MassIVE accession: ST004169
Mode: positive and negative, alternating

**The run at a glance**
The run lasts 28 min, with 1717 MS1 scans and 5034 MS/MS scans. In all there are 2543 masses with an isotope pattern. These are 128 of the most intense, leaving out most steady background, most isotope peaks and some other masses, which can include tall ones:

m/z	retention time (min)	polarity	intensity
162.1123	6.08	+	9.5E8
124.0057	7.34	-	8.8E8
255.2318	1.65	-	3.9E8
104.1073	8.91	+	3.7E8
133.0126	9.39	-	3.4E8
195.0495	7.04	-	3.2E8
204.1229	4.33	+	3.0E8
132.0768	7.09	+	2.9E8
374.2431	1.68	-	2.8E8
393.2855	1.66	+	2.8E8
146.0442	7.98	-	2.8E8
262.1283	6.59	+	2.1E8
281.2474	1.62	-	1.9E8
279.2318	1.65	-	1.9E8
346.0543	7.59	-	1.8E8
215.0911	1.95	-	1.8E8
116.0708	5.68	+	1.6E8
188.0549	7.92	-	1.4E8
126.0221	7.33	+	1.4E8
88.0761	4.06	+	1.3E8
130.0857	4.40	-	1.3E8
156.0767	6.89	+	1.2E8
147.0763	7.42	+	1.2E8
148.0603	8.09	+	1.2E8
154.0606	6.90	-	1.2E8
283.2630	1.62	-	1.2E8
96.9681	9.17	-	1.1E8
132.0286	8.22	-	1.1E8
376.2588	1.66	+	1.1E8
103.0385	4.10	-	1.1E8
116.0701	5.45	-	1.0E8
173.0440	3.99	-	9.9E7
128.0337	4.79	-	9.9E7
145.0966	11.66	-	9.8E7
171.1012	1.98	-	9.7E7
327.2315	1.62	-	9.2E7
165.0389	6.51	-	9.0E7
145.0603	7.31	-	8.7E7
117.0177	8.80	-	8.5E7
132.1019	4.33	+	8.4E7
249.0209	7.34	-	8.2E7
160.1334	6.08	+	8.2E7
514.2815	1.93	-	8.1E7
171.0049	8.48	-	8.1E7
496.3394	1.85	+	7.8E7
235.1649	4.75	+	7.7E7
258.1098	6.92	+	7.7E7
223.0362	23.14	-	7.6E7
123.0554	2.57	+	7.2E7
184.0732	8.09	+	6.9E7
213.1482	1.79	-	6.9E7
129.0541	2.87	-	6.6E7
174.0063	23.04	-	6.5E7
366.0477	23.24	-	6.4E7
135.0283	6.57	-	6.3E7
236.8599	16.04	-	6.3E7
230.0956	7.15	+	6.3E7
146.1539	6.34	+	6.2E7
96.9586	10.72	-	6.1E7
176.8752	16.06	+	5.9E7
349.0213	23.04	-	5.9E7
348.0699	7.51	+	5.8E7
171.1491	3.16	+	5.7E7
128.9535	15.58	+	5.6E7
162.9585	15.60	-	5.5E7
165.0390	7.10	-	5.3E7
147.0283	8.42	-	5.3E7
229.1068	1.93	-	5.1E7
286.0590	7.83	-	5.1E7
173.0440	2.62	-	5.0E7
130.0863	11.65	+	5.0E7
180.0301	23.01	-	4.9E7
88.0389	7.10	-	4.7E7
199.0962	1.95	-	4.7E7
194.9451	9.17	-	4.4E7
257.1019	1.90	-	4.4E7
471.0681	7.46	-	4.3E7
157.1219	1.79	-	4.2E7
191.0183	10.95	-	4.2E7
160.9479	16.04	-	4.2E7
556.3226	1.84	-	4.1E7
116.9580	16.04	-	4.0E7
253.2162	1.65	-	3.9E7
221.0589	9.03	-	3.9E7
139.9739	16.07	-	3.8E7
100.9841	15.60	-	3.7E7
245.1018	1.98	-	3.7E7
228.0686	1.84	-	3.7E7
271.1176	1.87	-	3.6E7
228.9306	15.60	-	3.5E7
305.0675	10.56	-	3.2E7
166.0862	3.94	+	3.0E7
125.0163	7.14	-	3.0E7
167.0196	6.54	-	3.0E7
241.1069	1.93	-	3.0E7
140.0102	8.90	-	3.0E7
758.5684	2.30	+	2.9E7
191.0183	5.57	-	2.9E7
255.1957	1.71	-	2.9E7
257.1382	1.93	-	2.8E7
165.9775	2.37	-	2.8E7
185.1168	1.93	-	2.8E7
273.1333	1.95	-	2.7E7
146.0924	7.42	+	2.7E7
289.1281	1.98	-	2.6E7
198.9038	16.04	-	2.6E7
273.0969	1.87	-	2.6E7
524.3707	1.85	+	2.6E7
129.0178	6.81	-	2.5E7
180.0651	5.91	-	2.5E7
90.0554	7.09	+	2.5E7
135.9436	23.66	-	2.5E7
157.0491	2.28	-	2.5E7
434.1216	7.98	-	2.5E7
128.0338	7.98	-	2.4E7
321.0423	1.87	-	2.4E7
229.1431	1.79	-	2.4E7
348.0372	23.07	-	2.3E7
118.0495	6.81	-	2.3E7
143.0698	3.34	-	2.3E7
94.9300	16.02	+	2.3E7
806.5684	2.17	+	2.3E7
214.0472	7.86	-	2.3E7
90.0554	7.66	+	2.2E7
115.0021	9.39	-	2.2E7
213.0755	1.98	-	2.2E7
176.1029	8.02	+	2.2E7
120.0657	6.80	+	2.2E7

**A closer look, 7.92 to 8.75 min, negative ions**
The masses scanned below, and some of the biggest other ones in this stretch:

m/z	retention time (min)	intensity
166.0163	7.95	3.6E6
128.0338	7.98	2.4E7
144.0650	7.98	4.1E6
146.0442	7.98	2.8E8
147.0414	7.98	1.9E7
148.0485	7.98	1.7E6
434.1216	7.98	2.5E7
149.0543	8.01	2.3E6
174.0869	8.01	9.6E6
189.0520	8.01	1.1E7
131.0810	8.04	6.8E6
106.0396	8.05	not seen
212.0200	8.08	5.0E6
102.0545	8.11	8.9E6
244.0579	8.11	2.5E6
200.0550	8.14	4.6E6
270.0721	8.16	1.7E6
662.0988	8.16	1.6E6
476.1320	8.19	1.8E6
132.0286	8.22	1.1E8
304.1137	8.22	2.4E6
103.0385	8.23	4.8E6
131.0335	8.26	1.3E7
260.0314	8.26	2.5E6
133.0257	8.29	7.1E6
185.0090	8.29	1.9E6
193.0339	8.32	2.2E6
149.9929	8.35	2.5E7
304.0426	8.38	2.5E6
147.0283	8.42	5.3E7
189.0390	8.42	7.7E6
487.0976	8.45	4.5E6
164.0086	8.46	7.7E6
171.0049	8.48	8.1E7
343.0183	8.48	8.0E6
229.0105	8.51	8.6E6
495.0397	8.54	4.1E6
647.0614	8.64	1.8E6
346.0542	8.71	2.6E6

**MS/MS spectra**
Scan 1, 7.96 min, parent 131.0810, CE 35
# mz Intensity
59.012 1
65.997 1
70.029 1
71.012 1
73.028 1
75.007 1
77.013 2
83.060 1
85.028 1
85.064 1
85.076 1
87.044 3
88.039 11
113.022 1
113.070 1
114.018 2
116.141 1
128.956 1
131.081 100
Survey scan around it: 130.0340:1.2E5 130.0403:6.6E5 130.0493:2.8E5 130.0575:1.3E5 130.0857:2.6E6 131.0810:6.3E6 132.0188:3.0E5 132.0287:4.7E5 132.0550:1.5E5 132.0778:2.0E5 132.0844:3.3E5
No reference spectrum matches. Formula candidates: C5H11N2O2-, score 0.76. Assuming C5H11N2O2-: peaks explained: 88.039 C3H6NO2-, 87.044 C4H7O2-, 85.076 C4H9N2-, 85.028 C4H5O2-, 83.060 C4H7N2-, 73.028 C3H5O2-, 71.012 C3H3O2-, 70.029 C3H4NO-, 65.997 C3NO-, 59.012 C2H3O2-.

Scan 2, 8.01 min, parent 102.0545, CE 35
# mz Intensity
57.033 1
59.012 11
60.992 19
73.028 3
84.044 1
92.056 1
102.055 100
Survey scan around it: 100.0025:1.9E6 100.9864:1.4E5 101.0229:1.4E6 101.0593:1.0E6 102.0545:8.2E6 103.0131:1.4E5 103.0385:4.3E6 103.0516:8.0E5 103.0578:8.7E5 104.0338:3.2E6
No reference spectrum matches. No formula scored well. Fragments with one fitting formula: 73.028 C3H5O2-, 59.012 C2H3O2-.

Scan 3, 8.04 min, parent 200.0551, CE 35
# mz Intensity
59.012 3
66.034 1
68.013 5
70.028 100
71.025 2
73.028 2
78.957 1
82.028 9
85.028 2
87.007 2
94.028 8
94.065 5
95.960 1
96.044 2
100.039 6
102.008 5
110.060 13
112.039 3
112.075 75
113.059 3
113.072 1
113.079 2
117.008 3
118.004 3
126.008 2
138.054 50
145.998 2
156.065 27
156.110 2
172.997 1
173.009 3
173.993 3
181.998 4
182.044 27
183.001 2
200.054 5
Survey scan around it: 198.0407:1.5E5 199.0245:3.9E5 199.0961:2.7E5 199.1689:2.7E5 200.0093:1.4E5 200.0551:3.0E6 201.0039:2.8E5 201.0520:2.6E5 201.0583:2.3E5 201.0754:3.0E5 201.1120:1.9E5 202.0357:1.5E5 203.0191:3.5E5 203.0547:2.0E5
C8H10NO5-; most likely C8H11NO5 as [M-H]-. No structure assigned.
Peak formulas, by exact mass:
  182.044 C8H8NO4-
  156.065 C7H10NO3-
  112.075 C6H10NO-
  110.060 C6H8NO-
  100.039 C4H6NO2-
  94.065 C6H8N-
  94.028 C5H4NO-
  82.028 C4H4NO-
  70.028 C3H4NO-
  68.013 C3H2NO-
Candidates for C8H11NO5 [M-H]-, with the chance of each:
  35% 2-(prop-2-enoylamino)pentanedioic acid, C=CC(=O)NC(CCC(=O)O)C(=O)O
  4% 4-(3-carboxypropylamino)-4-oxobut-2-enoic acid, O=C(O)C=CC(=O)NCCCC(=O)O
  61% something else

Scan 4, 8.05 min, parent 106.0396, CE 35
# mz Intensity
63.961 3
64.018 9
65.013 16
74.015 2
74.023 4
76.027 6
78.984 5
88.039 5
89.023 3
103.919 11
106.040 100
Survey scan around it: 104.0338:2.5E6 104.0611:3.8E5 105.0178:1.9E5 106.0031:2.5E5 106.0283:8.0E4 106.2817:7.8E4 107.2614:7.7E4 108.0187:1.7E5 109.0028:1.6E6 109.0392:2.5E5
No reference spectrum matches. No formula scored well. Neutral losses: CH4O to 74.015.

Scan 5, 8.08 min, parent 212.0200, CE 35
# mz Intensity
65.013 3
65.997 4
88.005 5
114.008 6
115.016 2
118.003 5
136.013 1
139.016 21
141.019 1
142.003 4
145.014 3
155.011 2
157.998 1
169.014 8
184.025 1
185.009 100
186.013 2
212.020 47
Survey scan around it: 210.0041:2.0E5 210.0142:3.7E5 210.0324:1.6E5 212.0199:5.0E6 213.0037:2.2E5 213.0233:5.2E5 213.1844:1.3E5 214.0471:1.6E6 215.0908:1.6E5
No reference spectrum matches. Formula candidates: C8H6NO6-, score 0.96. Assuming C8H6NO6-: fragment formulas: 185.009 C7H5O6-, 169.014 C7H5O5-, 88.005 C2H2NO3-. Neutral losses: HCN to 185.009.

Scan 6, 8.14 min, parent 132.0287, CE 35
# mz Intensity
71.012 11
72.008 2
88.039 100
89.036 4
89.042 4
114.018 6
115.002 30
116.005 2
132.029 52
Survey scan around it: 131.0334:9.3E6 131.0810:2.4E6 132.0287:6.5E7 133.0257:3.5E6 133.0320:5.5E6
Level 3: related to the [M-H]- ion of N-methyl-d-aspartic acid, CNC(CC(=O)O)C(=O)O, with -CH2 (-14.0157 Da). That gives C4H7NO4 ([M-H]-). Suggests one CH2 fewer (demethylated form or lower homolog).
Peak formulas, by exact mass:
  132.029 C4H6NO4- (precursor)
  115.002 C4H3O4-
  114.018 C4H4NO3-
  88.039 C3H6NO2-
  72.008 C2H2NO2-
  71.012 C3H3O2-

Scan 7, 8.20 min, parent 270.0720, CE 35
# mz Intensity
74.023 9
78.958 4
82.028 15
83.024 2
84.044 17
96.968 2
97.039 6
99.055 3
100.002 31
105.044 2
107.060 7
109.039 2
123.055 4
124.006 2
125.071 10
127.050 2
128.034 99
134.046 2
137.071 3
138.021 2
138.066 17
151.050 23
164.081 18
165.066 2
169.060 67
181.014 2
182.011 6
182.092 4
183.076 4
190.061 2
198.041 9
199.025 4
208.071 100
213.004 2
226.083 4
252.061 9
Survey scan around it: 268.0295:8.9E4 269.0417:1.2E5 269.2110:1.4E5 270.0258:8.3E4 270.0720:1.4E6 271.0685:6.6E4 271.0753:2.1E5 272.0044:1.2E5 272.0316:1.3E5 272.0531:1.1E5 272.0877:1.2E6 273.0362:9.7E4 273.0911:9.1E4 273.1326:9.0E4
Ion C10H12N3O6-; neutral C10H13N3O6, RDBE 6; structure open.
Peak formulas, by exact mass:
  252.061 C10H10N3O5-
  226.083 C9H12N3O4-
  208.071 C9H10N3O3-
  198.041 C8H8NO5-
  182.011 C7H4NO5-
  128.034 C5H6NO3-
  125.071 C6H9N2O-
  107.060 C6H7N2-
  100.002 C3H2NO3-
  97.039 C4H5N2O-
  84.044 C4H6NO-
  82.028 C4H4NO-
  74.023 C2H4NO2-

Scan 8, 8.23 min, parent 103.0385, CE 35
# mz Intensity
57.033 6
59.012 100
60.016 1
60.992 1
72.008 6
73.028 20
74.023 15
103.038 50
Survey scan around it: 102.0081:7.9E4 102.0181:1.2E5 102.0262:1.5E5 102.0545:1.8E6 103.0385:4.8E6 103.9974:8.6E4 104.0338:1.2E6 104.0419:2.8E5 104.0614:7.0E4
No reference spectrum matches. Formula candidates: C4H7O3-, score 0.81. Assuming C4H7O3-: assigned ions: 73.028 C3H5O2-, 59.012 C2H3O2-, 57.033 C3H5O-. Neutral losses: CH2O to 73.028.

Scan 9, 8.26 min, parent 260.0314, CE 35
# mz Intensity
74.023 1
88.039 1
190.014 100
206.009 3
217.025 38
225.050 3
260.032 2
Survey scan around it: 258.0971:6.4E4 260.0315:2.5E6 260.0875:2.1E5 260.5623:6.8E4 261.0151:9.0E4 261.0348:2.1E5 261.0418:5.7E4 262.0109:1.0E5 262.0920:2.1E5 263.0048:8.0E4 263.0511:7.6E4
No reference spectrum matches. Formula candidates: C9H11NO6P-, score 0.73. The first would be C9H12NO6P as [M-H]-. Neutral losses: HNCO to 217.025.

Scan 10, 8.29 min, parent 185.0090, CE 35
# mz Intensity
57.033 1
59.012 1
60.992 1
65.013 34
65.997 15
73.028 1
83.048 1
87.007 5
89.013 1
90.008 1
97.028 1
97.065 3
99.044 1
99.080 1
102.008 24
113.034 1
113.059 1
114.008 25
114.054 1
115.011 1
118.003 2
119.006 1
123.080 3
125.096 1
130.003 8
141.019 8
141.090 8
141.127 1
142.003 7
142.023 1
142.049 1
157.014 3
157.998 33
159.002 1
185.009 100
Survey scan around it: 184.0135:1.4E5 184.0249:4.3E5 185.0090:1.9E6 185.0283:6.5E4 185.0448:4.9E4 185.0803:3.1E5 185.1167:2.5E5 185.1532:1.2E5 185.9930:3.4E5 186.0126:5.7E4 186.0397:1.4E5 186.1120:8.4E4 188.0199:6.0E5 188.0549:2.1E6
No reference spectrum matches. No formula scored well. Neutral losses: HCN to 157.998, HNCO to 142.003, CO2 to 141.019. Fragments with one fitting formula: 87.007 C3H3O3-.

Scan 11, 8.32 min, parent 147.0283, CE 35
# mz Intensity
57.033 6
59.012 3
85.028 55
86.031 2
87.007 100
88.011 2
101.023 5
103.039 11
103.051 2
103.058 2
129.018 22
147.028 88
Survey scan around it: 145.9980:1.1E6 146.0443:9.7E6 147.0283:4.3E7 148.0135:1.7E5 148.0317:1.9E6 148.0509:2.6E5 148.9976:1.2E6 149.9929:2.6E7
Citramalic acid, C5H8O5, [M-H]-, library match (level 2). SMILES CC(O)(CC(=O)O)C(=O)O.
Peak formulas, by exact mass:
  147.028 C5H7O5- (precursor)
  129.018 C5H5O4-
  103.039 C4H7O3-
  101.023 C4H5O3-
  87.007 C3H3O3-
  85.028 C4H5O2-
  59.012 C2H3O2- acetate or sugar cross-ring ion
  57.033 C3H5O-

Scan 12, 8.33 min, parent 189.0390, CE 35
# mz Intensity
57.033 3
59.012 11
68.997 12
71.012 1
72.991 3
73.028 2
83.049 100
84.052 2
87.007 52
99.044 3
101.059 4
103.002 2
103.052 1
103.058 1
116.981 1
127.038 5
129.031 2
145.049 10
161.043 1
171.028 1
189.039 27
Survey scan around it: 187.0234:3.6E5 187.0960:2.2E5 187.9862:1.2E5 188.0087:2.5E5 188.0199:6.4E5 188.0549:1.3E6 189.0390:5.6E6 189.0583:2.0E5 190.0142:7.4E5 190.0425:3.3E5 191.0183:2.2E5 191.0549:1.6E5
Formula only (level 4): C7H10O6, [M-H]-.
Peak formulas, by exact mass:
  189.039 C7H9O6- (precursor)
  145.049 C6H9O4-
  127.038 C6H7O3-
  87.007 C3H3O3-
  83.049 C5H7O-
  68.997 C3HO2-
  59.012 C2H3O2-

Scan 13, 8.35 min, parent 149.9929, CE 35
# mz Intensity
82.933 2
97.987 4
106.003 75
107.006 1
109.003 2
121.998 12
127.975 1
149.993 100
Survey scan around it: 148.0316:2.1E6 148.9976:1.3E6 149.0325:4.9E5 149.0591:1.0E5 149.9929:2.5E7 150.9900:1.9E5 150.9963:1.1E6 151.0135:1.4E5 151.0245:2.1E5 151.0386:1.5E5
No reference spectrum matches. No formula scored well. Neutral losses: CO to 121.998, CO2 to 106.003.

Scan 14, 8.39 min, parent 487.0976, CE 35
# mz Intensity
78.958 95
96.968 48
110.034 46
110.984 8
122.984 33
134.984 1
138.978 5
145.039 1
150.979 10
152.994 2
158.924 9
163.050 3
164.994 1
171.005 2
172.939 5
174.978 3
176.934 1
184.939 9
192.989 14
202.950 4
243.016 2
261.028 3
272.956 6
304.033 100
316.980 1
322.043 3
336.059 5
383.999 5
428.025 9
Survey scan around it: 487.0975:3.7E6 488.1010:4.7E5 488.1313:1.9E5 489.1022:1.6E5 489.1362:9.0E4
Citicoline, C14H26N4O11P2, [M-H]-, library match (level 2). SMILES C[N+](C)(C)CCOP(=O)([O-])OP(=O)(O)OCC1OC(n2ccc(N)nc2=O)C(O)C1O Isomers are not excluded.
Peak formulas, by exact mass:
  428.025 C11H16N3O11P2-
  383.999 C9H12N3O10P2-
  184.939 C2H3O6P2-
  172.939 CH3O6P2-
  122.984 C2H4O4P-
  110.984 CH4O4P-
  96.968 H2O4P- dihydrogen phosphate
  78.958 O3P- metaphosphate

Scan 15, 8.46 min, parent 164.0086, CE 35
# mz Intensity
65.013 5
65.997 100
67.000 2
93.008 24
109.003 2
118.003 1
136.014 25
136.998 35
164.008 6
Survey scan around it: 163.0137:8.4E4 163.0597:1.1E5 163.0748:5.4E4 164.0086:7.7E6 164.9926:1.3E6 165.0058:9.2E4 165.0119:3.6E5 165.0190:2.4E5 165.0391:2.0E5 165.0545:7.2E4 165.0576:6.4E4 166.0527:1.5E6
Likely magnesium adduct ion: MgC5H4N2O3-.

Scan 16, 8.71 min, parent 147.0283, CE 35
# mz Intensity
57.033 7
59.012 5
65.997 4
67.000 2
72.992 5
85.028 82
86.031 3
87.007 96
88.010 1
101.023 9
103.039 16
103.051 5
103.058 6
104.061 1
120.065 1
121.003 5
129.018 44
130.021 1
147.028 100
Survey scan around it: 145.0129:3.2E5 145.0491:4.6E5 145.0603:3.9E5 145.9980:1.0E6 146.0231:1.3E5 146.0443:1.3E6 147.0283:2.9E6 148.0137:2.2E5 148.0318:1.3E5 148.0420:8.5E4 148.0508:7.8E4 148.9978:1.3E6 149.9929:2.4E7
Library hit: Citramalic acid; C5H8O5; [M-H]-; C(=O)(O)C(C)(O)CC(=O)O.
Peak formulas, by exact mass:
  129.018 C5H5O4-
  103.039 C4H7O3-
  101.023 C4H5O3-
  87.007 C3H3O3-
  85.028 C4H5O2-
  59.012 C2H3O2- acetate or sugar cross-ring ion
  57.033 C3H5O-

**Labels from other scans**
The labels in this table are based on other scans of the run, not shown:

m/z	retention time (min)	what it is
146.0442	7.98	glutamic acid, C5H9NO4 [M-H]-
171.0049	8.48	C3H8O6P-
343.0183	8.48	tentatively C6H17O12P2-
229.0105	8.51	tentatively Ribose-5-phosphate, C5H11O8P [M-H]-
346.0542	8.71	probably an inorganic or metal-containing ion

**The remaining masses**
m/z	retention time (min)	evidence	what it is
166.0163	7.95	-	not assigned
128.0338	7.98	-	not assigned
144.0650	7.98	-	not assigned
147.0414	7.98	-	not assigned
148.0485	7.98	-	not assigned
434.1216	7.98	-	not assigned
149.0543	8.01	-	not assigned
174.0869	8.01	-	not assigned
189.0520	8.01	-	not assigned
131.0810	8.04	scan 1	not assigned
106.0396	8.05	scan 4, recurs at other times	not assigned (perhaps background, or a peak's tail)
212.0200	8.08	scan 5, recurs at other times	not assigned (perhaps background, or a peak's tail)
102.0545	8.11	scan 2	not assigned
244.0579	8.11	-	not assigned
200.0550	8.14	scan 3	probably C8H11NO5 [M-H]-
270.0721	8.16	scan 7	C10H12N3O6-
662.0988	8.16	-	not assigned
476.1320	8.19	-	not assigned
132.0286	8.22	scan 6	probably C4H7NO4 [M-H]-
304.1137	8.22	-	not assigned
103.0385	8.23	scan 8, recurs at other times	not assigned (perhaps background, or a peak's tail)
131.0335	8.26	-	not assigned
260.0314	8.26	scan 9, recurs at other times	not assigned (perhaps background, or a peak's tail)
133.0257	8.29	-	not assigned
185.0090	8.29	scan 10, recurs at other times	not assigned (perhaps background, or a peak's tail)
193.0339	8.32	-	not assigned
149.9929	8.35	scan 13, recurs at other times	not assigned (perhaps background, or a peak's tail)
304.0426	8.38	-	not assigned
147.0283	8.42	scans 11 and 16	putatively Citramalic acid, C5H8O5 [M-H]-
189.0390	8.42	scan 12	probably C7H10O6 [M-H]-
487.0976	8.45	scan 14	putatively Citicoline, C14H26N4O11P2 [M-H]-
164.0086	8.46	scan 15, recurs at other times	probably a magnesium adduct ion (perhaps background, or a peak's tail)
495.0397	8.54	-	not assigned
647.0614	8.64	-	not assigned